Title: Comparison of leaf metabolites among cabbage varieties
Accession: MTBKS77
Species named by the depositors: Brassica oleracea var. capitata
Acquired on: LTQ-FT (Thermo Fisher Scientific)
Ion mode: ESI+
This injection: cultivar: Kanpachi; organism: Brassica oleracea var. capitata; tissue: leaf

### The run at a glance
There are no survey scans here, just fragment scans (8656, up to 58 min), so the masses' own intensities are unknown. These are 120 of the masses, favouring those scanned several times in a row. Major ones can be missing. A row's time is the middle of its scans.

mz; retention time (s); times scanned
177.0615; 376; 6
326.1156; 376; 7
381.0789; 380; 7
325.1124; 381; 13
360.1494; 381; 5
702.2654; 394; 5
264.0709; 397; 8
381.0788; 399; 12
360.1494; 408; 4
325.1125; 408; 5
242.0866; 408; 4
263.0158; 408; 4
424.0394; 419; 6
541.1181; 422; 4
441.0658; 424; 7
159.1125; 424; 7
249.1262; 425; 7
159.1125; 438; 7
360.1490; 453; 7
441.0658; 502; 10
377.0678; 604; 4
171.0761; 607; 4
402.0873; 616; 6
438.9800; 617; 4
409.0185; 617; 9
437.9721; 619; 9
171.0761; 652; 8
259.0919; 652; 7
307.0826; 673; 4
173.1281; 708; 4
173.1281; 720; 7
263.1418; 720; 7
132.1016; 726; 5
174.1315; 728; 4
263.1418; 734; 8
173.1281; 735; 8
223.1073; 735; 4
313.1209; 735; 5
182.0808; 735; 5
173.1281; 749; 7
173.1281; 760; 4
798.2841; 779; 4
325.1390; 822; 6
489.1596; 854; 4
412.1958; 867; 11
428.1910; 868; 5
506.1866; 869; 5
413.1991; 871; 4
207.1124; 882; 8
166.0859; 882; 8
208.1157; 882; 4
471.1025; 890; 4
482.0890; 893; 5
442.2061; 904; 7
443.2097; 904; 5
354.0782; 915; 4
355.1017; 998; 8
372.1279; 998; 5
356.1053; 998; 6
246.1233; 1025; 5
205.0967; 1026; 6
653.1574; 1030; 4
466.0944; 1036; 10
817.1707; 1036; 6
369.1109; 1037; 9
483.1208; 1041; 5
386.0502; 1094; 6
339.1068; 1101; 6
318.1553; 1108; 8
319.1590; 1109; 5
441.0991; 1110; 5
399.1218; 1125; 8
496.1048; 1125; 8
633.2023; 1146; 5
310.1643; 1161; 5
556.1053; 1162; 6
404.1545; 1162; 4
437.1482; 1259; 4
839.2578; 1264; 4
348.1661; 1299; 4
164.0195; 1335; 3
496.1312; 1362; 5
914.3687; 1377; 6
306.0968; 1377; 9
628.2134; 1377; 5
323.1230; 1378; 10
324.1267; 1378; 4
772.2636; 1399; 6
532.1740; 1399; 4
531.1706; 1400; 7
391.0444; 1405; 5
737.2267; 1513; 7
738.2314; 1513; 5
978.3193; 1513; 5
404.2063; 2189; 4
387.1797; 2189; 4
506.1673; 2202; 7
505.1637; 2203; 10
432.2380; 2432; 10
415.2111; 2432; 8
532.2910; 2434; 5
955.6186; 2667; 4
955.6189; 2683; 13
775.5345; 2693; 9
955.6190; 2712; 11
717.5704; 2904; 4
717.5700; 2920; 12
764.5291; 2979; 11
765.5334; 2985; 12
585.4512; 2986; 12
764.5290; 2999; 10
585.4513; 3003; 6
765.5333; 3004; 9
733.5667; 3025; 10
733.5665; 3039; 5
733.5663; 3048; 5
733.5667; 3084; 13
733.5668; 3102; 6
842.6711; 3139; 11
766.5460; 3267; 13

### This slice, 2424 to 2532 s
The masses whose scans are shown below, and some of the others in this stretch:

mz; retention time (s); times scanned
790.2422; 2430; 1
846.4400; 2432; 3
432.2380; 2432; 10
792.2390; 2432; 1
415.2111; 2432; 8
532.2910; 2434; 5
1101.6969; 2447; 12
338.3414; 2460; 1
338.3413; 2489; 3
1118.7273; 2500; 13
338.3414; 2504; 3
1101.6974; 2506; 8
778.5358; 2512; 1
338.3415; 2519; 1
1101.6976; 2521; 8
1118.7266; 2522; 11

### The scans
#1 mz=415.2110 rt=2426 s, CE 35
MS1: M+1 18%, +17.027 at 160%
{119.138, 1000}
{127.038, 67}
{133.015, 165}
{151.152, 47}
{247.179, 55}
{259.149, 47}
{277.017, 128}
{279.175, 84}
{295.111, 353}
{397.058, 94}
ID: Ion formula probably C24H31O6+. This ion alone may not settle the call. Some main peaks are unassigned, so the spectrum may be mixed.

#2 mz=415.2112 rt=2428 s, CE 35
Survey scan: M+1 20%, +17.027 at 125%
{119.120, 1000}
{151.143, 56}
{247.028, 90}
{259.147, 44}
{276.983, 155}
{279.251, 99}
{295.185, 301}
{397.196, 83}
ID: Ion formula probably C24H31O6+. This ion alone may not settle the call. Some main peaks are unassigned, so the spectrum may be mixed.

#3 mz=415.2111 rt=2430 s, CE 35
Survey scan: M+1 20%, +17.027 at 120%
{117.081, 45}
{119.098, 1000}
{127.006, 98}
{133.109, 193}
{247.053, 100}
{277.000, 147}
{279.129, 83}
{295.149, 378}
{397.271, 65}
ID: Ion formula probably C24H31O6+. This ion alone may not settle the call. Some main peaks are unassigned, so the spectrum may be mixed.

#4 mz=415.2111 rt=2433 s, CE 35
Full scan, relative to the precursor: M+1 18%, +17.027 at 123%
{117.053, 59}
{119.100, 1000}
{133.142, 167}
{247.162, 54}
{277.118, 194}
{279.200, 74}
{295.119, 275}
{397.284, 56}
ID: Ion formula probably C24H31O6+. This ion alone may not settle the call. Some main peaks are unassigned, so the spectrum may be mixed.

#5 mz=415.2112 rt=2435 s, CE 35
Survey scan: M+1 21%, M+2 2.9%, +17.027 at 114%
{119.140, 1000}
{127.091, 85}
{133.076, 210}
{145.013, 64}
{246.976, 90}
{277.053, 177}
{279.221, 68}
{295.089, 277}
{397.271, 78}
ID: Ion formula probably C24H31O6+. This ion alone may not settle the call. Some main peaks are unassigned, so the spectrum may be mixed.

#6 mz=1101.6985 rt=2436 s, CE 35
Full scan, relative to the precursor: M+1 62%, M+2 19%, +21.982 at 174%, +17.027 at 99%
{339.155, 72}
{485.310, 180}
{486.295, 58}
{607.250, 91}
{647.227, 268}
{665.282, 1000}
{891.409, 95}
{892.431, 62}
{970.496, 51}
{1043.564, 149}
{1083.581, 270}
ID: [M+H]+ of C60H92N8O11; a weak lead is Aureobasidin A, CCC(C)C1NC(=O)C2CCCN2C(=O)C(Cc2ccccc2)N(C)C(=O)C(Cc2ccccc2)NC(=O)C(C(C)C)N(C)C(=O)C(C(C)CC)OC(=O)C(C(C)(C)O)N(C)C(=O)C(CC(C)C)NC(=O)C(C(C)C)N(C)C1=O or something close to it. Estimated probability 0.57.
Fragment ions:
- m/z 665.282 C34H41N4O10+
- m/z 647.227 C34H35N2O11+

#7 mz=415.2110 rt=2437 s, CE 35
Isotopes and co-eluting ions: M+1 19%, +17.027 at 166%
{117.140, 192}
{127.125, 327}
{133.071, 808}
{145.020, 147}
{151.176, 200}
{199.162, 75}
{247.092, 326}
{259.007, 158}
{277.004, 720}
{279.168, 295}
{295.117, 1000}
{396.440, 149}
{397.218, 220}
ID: Ion formula probably C24H31O6+. This ion alone may not settle the call. Some main peaks are unassigned, so the spectrum may be mixed.

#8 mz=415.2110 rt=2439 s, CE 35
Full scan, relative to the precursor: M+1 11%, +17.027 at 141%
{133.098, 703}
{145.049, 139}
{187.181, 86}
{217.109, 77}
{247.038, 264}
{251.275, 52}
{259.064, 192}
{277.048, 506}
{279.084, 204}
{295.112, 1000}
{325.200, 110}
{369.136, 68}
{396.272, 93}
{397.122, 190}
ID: Ion formula probably C24H31O6+. This ion alone may not settle the call. Some main peaks are unassigned, so the spectrum may be mixed.

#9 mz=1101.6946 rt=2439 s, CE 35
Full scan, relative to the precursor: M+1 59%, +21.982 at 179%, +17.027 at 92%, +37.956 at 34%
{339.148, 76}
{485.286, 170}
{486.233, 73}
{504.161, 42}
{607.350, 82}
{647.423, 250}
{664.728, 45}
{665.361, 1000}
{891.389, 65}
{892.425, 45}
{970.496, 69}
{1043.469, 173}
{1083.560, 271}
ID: [M+H]+ of C60H92N8O11; a weak lead is Aureobasidin A, CCC(C)C1NC(=O)C2CCCN2C(=O)C(Cc2ccccc2)N(C)C(=O)C(Cc2ccccc2)NC(=O)C(C(C)C)N(C)C(=O)C(C(C)CC)OC(=O)C(C(C)(C)O)N(C)C(=O)C(CC(C)C)NC(=O)C(C(C)C)N(C)C1=O or something close to it. A better scan would help confirm this. Estimated probability 0.52.

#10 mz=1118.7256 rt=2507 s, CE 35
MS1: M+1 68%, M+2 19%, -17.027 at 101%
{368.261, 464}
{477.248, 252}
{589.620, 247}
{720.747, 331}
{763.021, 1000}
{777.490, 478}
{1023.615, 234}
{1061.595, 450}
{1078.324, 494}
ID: Ion formula probably C60H96N9O11+. This ion alone may not settle the call. Some main peaks are unassigned, so the spectrum may be mixed.

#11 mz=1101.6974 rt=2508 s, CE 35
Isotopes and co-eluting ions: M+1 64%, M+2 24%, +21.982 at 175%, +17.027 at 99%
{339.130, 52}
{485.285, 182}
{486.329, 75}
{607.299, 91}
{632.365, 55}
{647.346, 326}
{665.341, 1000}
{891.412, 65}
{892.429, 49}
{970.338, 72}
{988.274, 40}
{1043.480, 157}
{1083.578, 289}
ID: [M+H]+ of C60H92N8O11; a weak lead is Aureobasidin A, CCC(C)C1NC(=O)C2CCCN2C(=O)C(Cc2ccccc2)N(C)C(=O)C(Cc2ccccc2)NC(=O)C(C(C)C)N(C)C(=O)C(C(C)CC)OC(=O)C(C(C)(C)O)N(C)C(=O)C(CC(C)C)NC(=O)C(C(C)C)N(C)C1=O or something close to it. A better scan would help confirm this. Estimated probability 0.52.

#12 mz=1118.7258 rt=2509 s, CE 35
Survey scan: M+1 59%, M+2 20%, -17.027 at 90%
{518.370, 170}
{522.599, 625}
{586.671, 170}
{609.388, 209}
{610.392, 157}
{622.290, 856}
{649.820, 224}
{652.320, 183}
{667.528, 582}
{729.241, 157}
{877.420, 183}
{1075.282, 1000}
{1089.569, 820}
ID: Ion formula probably C60H96N9O11+. This ion alone may not settle the call. Some main peaks are unassigned, so the spectrum may be mixed.

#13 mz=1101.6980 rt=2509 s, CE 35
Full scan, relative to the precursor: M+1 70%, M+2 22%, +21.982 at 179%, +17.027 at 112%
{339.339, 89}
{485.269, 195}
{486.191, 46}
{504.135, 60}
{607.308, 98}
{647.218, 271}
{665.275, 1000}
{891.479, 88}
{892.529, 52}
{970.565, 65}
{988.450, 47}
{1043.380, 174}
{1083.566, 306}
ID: [M+H]+ of C60H92N8O11; a weak lead is Aureobasidin A, CCC(C)C1NC(=O)C2CCCN2C(=O)C(Cc2ccccc2)N(C)C(=O)C(Cc2ccccc2)NC(=O)C(C(C)C)N(C)C(=O)C(C(C)CC)OC(=O)C(C(C)(C)O)N(C)C(=O)C(CC(C)C)NC(=O)C(C(C)C)N(C)C1=O or something close to it. A better scan would help confirm this. Estimated probability 0.52.
Fragment ions:
- m/z 970.565 C53H76N7O10+
- m/z 891.479 C47H67N6O11+
- m/z 339.339 C21H43N2O+

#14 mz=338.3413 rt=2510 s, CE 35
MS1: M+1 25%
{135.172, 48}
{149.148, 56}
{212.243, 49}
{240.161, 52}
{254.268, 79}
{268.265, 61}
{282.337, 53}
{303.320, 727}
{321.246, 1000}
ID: Ion formula probably C22H44NO+. A better scan would help confirm this. Some main peaks are unassigned, so the spectrum may be mixed.

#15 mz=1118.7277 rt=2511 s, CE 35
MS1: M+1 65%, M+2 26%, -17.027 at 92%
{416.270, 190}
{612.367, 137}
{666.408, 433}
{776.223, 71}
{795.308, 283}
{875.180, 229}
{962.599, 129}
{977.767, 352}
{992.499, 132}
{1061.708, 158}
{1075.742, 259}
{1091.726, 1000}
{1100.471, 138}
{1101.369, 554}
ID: Ion formula probably C60H96N9O11+. This ion alone may not settle the call. Some main peaks are unassigned, so the spectrum may be mixed.

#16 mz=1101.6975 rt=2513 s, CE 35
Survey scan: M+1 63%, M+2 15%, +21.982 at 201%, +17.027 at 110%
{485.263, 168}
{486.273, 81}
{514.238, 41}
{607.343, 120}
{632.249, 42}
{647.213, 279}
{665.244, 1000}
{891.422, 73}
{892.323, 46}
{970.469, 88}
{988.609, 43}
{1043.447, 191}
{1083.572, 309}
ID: [M+H]+ of C60H92N8O11; a weak lead is Aureobasidin A, CCC(C)C1NC(=O)C2CCCN2C(=O)C(Cc2ccccc2)N(C)C(=O)C(Cc2ccccc2)NC(=O)C(C(C)C)N(C)C(=O)C(C(C)CC)OC(=O)C(C(C)(C)O)N(C)C(=O)C(CC(C)C)NC(=O)C(C(C)C)N(C)C1=O or something close to it. Estimated probability 0.56.
Fragment ions:
- m/z 665.244 C33H37N4O11+
- m/z 647.213 C31H31N6O10+

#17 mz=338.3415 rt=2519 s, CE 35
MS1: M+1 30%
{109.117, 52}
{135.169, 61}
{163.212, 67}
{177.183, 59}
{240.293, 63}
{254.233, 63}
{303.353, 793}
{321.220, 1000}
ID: Ion formula probably C22H44NO+. A better scan would help confirm this. Some main peaks are unassigned, so the spectrum may be mixed.

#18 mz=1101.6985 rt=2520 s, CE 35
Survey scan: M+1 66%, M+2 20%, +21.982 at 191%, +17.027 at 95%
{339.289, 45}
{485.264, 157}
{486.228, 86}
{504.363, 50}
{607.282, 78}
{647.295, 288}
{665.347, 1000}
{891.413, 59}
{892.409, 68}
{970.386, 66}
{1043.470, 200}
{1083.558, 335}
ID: [M+H]+ of C60H92N8O11; a weak lead is Aureobasidin A, CCC(C)C1NC(=O)C2CCCN2C(=O)C(Cc2ccccc2)N(C)C(=O)C(Cc2ccccc2)NC(=O)C(C(C)C)N(C)C(=O)C(C(C)CC)OC(=O)C(C(C)(C)O)N(C)C(=O)C(CC(C)C)NC(=O)C(C(C)C)N(C)C1=O or something close to it. Estimated probability 0.57.

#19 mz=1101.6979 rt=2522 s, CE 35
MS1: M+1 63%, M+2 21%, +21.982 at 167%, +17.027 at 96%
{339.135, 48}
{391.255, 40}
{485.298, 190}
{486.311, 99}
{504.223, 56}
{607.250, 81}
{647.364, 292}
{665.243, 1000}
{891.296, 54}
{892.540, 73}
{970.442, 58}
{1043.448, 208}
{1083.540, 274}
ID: [M+H]+ of C60H92N8O11; a weak lead is Aureobasidin A, CCC(C)C1NC(=O)C2CCCN2C(=O)C(Cc2ccccc2)N(C)C(=O)C(Cc2ccccc2)NC(=O)C(C(C)C)N(C)C(=O)C(C(C)CC)OC(=O)C(C(C)(C)O)N(C)C(=O)C(CC(C)C)NC(=O)C(C(C)C)N(C)C1=O or something close to it. Estimated probability 0.56.
Fragment ions:
- m/z 665.243 C33H37N4O11+

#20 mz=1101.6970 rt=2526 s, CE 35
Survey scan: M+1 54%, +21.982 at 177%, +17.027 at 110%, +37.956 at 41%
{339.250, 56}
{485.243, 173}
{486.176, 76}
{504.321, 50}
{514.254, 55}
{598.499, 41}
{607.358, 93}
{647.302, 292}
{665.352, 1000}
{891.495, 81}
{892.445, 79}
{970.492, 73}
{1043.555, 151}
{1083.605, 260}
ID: [M+H]+ of C60H92N8O11; a weak lead is Aureobasidin A, CCC(C)C1NC(=O)C2CCCN2C(=O)C(Cc2ccccc2)N(C)C(=O)C(Cc2ccccc2)NC(=O)C(C(C)C)N(C)C(=O)C(C(C)CC)OC(=O)C(C(C)(C)O)N(C)C(=O)C(CC(C)C)NC(=O)C(C(C)C)N(C)C1=O or something close to it. Estimated probability 0.56.

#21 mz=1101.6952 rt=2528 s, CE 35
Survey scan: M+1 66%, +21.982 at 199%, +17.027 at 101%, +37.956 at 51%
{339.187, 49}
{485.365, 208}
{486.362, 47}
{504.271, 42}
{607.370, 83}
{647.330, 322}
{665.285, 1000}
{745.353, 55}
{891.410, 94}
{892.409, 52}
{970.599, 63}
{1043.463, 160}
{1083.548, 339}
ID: [M+H]+ of C60H92N8O11; a weak lead is Aureobasidin A, CCC(C)C1NC(=O)C2CCCN2C(=O)C(Cc2ccccc2)N(C)C(=O)C(Cc2ccccc2)NC(=O)C(C(C)C)N(C)C(=O)C(C(C)CC)OC(=O)C(C(C)(C)O)N(C)C(=O)C(CC(C)C)NC(=O)C(C(C)C)N(C)C1=O or something close to it. A better scan would help confirm this. Estimated probability 0.52.

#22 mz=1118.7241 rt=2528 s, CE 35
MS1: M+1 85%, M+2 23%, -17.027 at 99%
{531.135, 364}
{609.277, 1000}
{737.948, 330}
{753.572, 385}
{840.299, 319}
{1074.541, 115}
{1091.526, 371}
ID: Ion formula probably C60H96N9O11+. This ion alone may not settle the call. Some main peaks are unassigned, so the spectrum may be mixed.

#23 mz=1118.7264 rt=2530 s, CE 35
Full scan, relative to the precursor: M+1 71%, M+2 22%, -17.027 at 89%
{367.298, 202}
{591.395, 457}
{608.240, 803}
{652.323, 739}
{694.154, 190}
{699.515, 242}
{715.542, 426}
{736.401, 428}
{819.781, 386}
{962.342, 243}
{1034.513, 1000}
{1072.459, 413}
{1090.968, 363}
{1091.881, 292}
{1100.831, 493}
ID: Ion formula probably C60H96N9O11+. This ion alone may not settle the call. Some main peaks are unassigned, so the spectrum may be mixed.

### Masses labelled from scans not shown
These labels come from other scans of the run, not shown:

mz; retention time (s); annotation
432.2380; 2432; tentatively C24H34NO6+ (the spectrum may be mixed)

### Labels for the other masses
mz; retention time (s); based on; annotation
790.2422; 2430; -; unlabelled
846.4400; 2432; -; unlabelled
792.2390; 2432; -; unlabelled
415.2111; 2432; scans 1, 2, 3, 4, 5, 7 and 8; tentatively C24H31O6+ (the spectrum may be mixed)
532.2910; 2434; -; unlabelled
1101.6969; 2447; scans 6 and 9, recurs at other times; tentatively Aureobasidin A or an isomer, C60H92N8O11 [M+H]+ (perhaps background, or a peak's tail)
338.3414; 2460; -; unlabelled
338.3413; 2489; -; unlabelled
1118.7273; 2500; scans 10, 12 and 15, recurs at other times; tentatively C60H96N9O11+ (the spectrum may be mixed) (perhaps background, or a peak's tail)
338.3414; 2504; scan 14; tentatively C22H44NO+ (the spectrum may be mixed)
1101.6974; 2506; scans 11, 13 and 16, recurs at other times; tentatively Aureobasidin A or an isomer, C60H92N8O11 [M+H]+ (perhaps background, or a peak's tail)
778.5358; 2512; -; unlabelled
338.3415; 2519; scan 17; tentatively C22H44NO+ (the spectrum may be mixed)
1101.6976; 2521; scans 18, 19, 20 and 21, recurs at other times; tentatively Aureobasidin A or an isomer, C60H92N8O11 [M+H]+ (perhaps background, or a peak's tail)
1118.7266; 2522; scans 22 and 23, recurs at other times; tentatively C60H96N9O11+ (the spectrum may be mixed) (perhaps background, or a peak's tail)